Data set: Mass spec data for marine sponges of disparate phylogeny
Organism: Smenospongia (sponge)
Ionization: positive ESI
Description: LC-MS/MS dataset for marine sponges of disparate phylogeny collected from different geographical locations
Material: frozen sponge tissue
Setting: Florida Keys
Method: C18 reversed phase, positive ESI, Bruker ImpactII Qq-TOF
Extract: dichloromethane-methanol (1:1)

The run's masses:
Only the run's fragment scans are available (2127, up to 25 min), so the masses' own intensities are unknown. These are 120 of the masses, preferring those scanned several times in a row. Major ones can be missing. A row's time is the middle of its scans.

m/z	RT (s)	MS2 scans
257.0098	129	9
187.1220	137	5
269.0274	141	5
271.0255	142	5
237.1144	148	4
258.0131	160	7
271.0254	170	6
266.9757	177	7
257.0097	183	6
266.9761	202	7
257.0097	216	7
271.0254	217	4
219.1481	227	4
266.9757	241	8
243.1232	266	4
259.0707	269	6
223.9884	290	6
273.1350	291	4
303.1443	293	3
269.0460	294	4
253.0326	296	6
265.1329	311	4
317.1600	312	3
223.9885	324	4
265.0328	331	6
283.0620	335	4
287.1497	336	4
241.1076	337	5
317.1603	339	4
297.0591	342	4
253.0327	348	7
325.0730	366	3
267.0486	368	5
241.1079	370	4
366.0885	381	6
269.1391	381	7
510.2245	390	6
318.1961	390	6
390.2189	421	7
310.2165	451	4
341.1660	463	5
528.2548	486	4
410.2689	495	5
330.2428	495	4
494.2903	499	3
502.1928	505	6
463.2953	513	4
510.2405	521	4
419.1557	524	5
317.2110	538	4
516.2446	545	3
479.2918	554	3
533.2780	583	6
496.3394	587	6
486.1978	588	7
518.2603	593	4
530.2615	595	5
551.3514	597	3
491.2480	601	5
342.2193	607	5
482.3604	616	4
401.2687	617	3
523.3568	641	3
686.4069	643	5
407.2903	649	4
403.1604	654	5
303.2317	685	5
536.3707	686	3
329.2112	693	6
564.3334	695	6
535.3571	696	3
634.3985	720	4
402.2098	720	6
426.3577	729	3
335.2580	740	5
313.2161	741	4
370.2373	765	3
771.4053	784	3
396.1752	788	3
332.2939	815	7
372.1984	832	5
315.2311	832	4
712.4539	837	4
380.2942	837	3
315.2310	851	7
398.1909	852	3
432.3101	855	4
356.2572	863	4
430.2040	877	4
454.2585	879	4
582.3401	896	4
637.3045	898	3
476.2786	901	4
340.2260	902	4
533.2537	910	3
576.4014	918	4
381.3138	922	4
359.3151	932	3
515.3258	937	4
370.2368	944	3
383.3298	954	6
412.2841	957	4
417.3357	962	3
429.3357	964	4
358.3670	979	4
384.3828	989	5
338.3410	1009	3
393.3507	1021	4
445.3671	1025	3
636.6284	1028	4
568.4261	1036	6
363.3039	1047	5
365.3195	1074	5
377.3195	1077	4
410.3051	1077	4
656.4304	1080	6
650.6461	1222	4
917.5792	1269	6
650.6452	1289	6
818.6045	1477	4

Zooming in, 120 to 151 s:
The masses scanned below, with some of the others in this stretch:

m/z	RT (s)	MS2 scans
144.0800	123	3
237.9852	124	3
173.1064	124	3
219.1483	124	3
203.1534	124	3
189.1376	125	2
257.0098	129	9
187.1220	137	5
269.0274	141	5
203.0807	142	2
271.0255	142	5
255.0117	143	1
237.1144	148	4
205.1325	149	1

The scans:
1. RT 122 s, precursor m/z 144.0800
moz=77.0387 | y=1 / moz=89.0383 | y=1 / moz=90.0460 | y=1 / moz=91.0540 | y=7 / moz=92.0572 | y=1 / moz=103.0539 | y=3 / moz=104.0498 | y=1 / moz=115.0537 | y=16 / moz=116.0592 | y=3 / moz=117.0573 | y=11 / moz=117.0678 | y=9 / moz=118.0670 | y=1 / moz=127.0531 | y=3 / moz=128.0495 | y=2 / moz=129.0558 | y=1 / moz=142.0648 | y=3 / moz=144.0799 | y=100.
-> The ion is C10H10N+. Estimated probability 1.00.
Assigned peaks: 77.0387 C6H5+ (loss of C4H5N); 89.0383 C7H5+ (loss of C3H5N); 91.0540 C7H7+ (loss of C3H3N); 103.0539 C8H7+ (loss of C2H3N); 115.0537 C9H7+ (loss of CH3N); 117.0573 C8H7N+•; 127.0531 C10H7+ (loss of NH3); 128.0495 C9H6N+ (loss of CH4); 144.0799 precursor

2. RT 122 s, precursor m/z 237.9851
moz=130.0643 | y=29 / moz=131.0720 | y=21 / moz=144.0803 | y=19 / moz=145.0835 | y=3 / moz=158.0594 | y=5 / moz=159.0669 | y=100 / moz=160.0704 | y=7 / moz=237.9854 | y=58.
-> C10H9BrNO+; most likely C10H8BrNO as [M+H]+. No structure assigned. Estimated probability 1.00. Likely class: Quinolines and derivatives.
Assigned peaks: 130.0643 C9H8N+ (loss of CHBrO); 131.0720 C9H9N+•; 158.0594 C10H8NO+ (loss of HBr); 159.0669 C10H9NO+•; 237.9854 precursor
Possible structures for C10H8BrNO [M+H]+ (probability): Tilbroquinol, Cc1cc(Br)c(O)c2ncccc12, p=19%; 2-(bromomethyl)-1H-quinolin-4-one, O=c1cc(CBr)[nH]c2ccccc12, p=12%; not listed, p=69%

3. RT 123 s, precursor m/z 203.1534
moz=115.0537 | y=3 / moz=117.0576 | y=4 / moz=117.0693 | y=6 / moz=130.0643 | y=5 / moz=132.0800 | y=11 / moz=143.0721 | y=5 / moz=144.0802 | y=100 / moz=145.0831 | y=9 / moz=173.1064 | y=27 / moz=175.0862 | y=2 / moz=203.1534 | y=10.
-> C13H19N2+; most likely C13H18N2 as [M+H]+. No structure assigned. Estimated probability 0.74.
Assigned peaks: 117.0693 C9H9+ (loss of C4H10N2); 130.0643 C9H8N+ (loss of C4H11N); 132.0800 C9H10N+ (loss of C4H9N); 144.0802 C10H10N+ (loss of C3H9N); 173.1064 C11H13N2+ (loss of C2H6); 203.1534 precursor

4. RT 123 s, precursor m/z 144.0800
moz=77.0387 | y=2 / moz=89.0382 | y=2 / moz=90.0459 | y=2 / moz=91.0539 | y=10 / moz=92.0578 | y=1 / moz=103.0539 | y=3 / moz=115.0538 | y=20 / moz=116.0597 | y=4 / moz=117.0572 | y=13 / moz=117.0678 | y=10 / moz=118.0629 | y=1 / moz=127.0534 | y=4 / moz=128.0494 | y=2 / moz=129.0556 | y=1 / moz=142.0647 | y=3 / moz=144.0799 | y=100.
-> The ion is C10H10N+. Estimated probability 1.00.
Assigned peaks: 77.0387 C6H5+ (loss of C4H5N); 89.0382 C7H5+ (loss of C3H5N); 91.0539 C7H7+ (loss of C3H3N); 103.0539 C8H7+ (loss of C2H3N); 115.0538 C9H7+ (loss of CH3N); 117.0572 C8H7N+•; 127.0534 C10H7+ (loss of NH3); 128.0494 C9H6N+ (loss of CH4); 144.0799 precursor

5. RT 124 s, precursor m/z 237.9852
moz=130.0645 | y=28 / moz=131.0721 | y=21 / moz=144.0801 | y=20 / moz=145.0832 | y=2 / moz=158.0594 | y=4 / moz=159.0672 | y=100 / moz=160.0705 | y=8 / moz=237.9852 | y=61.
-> C10H9BrNO+; most likely C10H8BrNO as [M+H]+. No structure assigned. Estimated probability 1.00.
Assigned peaks: 130.0645 C9H8N+ (loss of CHBrO); 131.0721 C9H9N+•; 159.0672 C10H9NO+•; 237.9852 precursor
Possible structures for C10H8BrNO [M+H]+ (probability): Tilbroquinol, Cc1cc(Br)c(O)c2ncccc12, p=19%; 2-(bromomethyl)-1H-quinolin-4-one, O=c1cc(CBr)[nH]c2ccccc12, p=12%; not listed, p=69%

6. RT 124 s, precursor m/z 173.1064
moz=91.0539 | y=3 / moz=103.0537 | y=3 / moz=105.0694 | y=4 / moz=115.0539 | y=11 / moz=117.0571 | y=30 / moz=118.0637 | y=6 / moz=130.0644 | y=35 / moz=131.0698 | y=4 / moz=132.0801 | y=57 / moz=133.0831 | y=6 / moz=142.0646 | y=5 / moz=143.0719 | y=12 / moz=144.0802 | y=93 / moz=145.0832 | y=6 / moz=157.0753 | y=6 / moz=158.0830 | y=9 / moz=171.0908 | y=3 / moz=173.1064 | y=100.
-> The ion is C11H13N2+. Estimated probability 1.00.
Assigned peaks: 105.0694 C8H9+ (loss of C3H4N2); 115.0539 C9H7+ (loss of C2H6N2); 117.0571 C8H7N+•; 130.0644 C9H8N+ (loss of C2H5N); 132.0801 C9H10N+ (loss of C2H3N); 142.0646 C10H8N+ (loss of CH5N); 143.0719 C10H9N+•; 144.0802 C10H10N+ (loss of CH3N); 157.0753 C10H9N2+ (loss of CH4); 158.0830 C10H10N2+•; 173.1064 precursor

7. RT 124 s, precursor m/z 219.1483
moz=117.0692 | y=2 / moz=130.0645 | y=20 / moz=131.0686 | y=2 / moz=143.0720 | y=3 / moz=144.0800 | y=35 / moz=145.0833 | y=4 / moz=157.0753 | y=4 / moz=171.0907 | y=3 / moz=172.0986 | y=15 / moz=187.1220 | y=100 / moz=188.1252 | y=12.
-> C13H19N2O+; most likely C13H18N2O as [M+H]+. No structure assigned. Estimated probability 0.97.
Assigned peaks: 130.0645 C9H8N+ (loss of C4H11NO); 144.0800 C10H10N+ (loss of C3H9NO); 172.0986 C11H12N2+•; 187.1220 C12H15N2+ (loss of CH4O)
Possible structures for C13H18N2O [M+H]+ (probability): COC(CN(C)C)c1c[nH]c2ccccc12 (in silico), p=16%; not listed, p=84%

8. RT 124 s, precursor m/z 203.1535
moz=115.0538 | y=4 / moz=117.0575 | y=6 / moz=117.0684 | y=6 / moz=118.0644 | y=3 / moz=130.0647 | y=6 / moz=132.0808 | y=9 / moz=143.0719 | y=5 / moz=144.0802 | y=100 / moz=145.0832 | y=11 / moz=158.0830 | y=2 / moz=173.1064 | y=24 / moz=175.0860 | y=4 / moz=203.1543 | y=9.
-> C13H19N2+; most likely C13H18N2 as [M+H]+. No structure assigned. Estimated probability 0.74.
Assigned peaks: 130.0647 C9H8N+ (loss of C4H11N); 132.0808 C9H10N+ (loss of C4H9N); 144.0802 C10H10N+ (loss of C3H9N); 173.1064 C11H13N2+ (loss of C2H6); 203.1543 precursor

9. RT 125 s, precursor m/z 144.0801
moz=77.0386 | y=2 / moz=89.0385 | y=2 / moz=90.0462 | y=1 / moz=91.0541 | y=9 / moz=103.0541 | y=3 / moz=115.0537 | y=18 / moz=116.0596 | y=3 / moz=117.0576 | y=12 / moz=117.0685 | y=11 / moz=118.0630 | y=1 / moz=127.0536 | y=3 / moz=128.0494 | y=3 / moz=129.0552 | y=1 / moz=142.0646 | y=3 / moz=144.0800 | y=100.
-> The ion is C10H10N+. Estimated probability 1.00. Likely class: Indoles and derivatives.
Assigned peaks: 77.0386 C6H5+ (loss of C4H5N); 89.0385 C7H5+ (loss of C3H5N); 91.0541 C7H7+ (loss of C3H3N); 103.0541 C8H7+ (loss of C2H3N); 115.0537 C9H7+ (loss of CH3N); 117.0576 C8H7N+•; 127.0536 C10H7+ (loss of NH3); 128.0494 C9H6N+ (loss of CH4); 144.0800 precursor

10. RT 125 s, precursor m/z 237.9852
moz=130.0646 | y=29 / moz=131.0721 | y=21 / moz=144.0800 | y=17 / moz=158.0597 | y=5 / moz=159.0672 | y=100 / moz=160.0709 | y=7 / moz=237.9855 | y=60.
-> C10H9BrNO+; most likely C10H8BrNO as [M+H]+. No structure assigned. Estimated probability 1.00.
Assigned peaks: 130.0646 C9H8N+ (loss of CHBrO); 131.0721 C9H9N+•; 158.0597 C10H8NO+ (loss of HBr); 159.0672 C10H9NO+•; 237.9855 precursor
Possible structures for C10H8BrNO [M+H]+ (probability): Tilbroquinol, Cc1cc(Br)c(O)c2ncccc12, p=19%; 2-(bromomethyl)-1H-quinolin-4-one, O=c1cc(CBr)[nH]c2ccccc12, p=12%; not listed, p=69%

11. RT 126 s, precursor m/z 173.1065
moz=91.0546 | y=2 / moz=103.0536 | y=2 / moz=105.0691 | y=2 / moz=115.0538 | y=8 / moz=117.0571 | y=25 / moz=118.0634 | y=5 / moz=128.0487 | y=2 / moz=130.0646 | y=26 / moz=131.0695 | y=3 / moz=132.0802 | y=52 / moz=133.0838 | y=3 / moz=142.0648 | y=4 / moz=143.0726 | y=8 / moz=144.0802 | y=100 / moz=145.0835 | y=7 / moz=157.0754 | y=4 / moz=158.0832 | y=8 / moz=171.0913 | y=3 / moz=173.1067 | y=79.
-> The ion is C11H13N2+. Estimated probability 1.00.
Assigned peaks: 115.0538 C9H7+ (loss of C2H6N2); 117.0571 C8H7N+•; 130.0646 C9H8N+ (loss of C2H5N); 132.0802 C9H10N+ (loss of C2H3N); 144.0802 C10H10N+ (loss of CH3N); 173.1067 precursor

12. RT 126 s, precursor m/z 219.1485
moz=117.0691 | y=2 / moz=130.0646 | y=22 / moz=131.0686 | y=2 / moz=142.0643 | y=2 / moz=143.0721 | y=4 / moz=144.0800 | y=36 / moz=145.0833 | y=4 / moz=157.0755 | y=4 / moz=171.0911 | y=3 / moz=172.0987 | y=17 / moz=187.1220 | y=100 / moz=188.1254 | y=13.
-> C13H19N2O+; most likely C13H18N2O as [M+H]+. No structure assigned. Estimated probability 0.97.
Assigned peaks: 130.0646 C9H8N+ (loss of C4H11NO); 144.0800 C10H10N+ (loss of C3H9NO); 172.0987 C11H12N2+•; 187.1220 C12H15N2+ (loss of CH4O)
Possible structures for C13H18N2O [M+H]+ (probability): COC(CN(C)C)c1c[nH]c2ccccc12 (in silico), p=16%; not listed, p=84%

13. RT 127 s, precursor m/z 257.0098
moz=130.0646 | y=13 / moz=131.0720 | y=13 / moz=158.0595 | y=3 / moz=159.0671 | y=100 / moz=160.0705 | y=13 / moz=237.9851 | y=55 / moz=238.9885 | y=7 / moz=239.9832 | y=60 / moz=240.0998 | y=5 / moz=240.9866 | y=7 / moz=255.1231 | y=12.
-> Mass differences fit NH3 to 239.9832.

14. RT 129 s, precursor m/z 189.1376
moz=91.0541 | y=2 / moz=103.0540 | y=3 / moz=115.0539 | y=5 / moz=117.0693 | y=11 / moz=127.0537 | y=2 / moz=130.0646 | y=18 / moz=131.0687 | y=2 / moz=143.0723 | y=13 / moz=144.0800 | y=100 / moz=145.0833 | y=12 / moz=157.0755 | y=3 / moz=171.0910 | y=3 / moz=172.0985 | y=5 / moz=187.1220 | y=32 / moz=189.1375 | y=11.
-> C12H17N2+; most likely C12H16N2 as [M+H]+. No structure assigned. Estimated probability 0.99.
Assigned peaks: 115.0539 C9H7+ (loss of C3H10N2); 117.0693 C9H9+ (loss of C3H8N2); 130.0646 C9H8N+ (loss of C3H9N); 143.0723 C10H9N+•; 144.0800 C10H10N+ (loss of C2H7N); 189.1375 precursor

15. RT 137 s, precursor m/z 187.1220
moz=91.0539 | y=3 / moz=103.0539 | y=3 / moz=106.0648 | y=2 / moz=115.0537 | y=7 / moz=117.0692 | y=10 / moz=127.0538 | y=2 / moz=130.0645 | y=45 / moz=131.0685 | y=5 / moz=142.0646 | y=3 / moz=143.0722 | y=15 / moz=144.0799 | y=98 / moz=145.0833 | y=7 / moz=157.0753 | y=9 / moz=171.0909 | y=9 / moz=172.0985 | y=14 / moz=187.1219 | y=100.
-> C12H15N2+; most likely C12H14N2 as [M+H]+. No structure assigned. Estimated probability 0.95.
Assigned peaks: 115.0537 C9H7+ (loss of C3H8N2); 117.0692 C9H9+ (loss of C3H6N2); 130.0645 C9H8N+ (loss of C3H7N); 143.0722 C10H9N+•; 144.0799 C10H10N+ (loss of C2H5N); 157.0753 C10H9N2+ (loss of C2H6); 171.0909 C11H11N2+ (loss of CH4); 172.0985 C11H12N2+•; 187.1219 precursor

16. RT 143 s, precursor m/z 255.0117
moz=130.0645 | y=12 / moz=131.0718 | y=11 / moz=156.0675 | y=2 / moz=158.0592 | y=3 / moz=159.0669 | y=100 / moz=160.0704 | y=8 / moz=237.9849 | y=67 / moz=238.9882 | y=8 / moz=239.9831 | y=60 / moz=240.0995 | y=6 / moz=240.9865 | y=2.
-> C10H12BrN2O+; most likely C10H11BrN2O as [M+H]+. No structure assigned. Estimated probability 0.99.
Assigned peaks: 130.0645 C9H8N+ (loss of CH4BrNO); 131.0718 C9H9N+•; 159.0669 C10H9NO+•; 237.9849 C10H9BrNO+ (loss of NH3)
Possible structures for C10H11BrN2O [M+H]+ (probability): NCCc1c[nH]c2cc(Br)c(O)cc12 (in silico), p=14%; 3-(2-aminoethyl)-4-bromo-1H-indol-5-ol, NCCc1c[nH]c2ccc(O)c(Br)c12, p=12%; 3-(2-aminoethyl)-5-bromo-1H-indol-6-ol, NCCc1c[nH]c2cc(O)c(Br)cc12 (in silico), p=3%; not listed, p=71%

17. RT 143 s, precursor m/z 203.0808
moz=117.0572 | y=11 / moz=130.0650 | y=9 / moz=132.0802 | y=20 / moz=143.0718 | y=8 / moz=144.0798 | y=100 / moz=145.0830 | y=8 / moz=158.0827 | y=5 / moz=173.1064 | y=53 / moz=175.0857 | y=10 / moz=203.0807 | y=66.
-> C11H11N2O2+; most likely C11H10N2O2 as [M+H]+. No structure assigned. Estimated probability 0.85.
Assigned peaks: 117.0572 C8H7N+•; 130.0650 C9H8N+ (loss of C2H3NO2); 132.0802 C9H10N+ (loss of C2HNO2); 144.0798 C10H10N+ (loss of CHNO2); 175.0857 C10H11N2O+ (loss of CO); 203.0807 precursor

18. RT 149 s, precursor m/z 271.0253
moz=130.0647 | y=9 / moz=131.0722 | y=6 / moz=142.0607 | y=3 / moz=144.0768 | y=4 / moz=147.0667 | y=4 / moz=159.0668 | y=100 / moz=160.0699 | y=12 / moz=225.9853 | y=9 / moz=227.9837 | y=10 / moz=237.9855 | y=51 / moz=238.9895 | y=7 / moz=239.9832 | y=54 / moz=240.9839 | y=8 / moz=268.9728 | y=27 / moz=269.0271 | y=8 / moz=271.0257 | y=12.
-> C11H14BrN2O+; most likely C11H13BrN2O as [M+H]+. No structure assigned. The selected precursor is its M+2 isotope peak. Estimated probability 0.72.

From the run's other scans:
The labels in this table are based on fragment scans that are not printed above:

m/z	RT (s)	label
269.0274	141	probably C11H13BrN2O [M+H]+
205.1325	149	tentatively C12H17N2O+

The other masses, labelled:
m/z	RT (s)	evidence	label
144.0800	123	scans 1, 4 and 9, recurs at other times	C10H10N+ (perhaps background, or a peak's tail)
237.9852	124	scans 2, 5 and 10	probably C10H8BrNO [M+H]+
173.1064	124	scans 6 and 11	C11H13N2+
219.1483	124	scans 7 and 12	probably C13H18N2O [M+H]+
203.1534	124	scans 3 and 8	probably C13H18N2 [M+H]+
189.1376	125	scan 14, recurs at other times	probably C12H16N2 [M+H]+ (perhaps background, or a peak's tail)
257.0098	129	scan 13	unknown
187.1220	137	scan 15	probably C12H14N2 [M+H]+
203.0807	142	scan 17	probably C11H10N2O2 [M+H]+
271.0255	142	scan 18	perhaps an isotope peak of C11H14BrN2O+
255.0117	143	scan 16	probably C10H11BrN2O [M+H]+
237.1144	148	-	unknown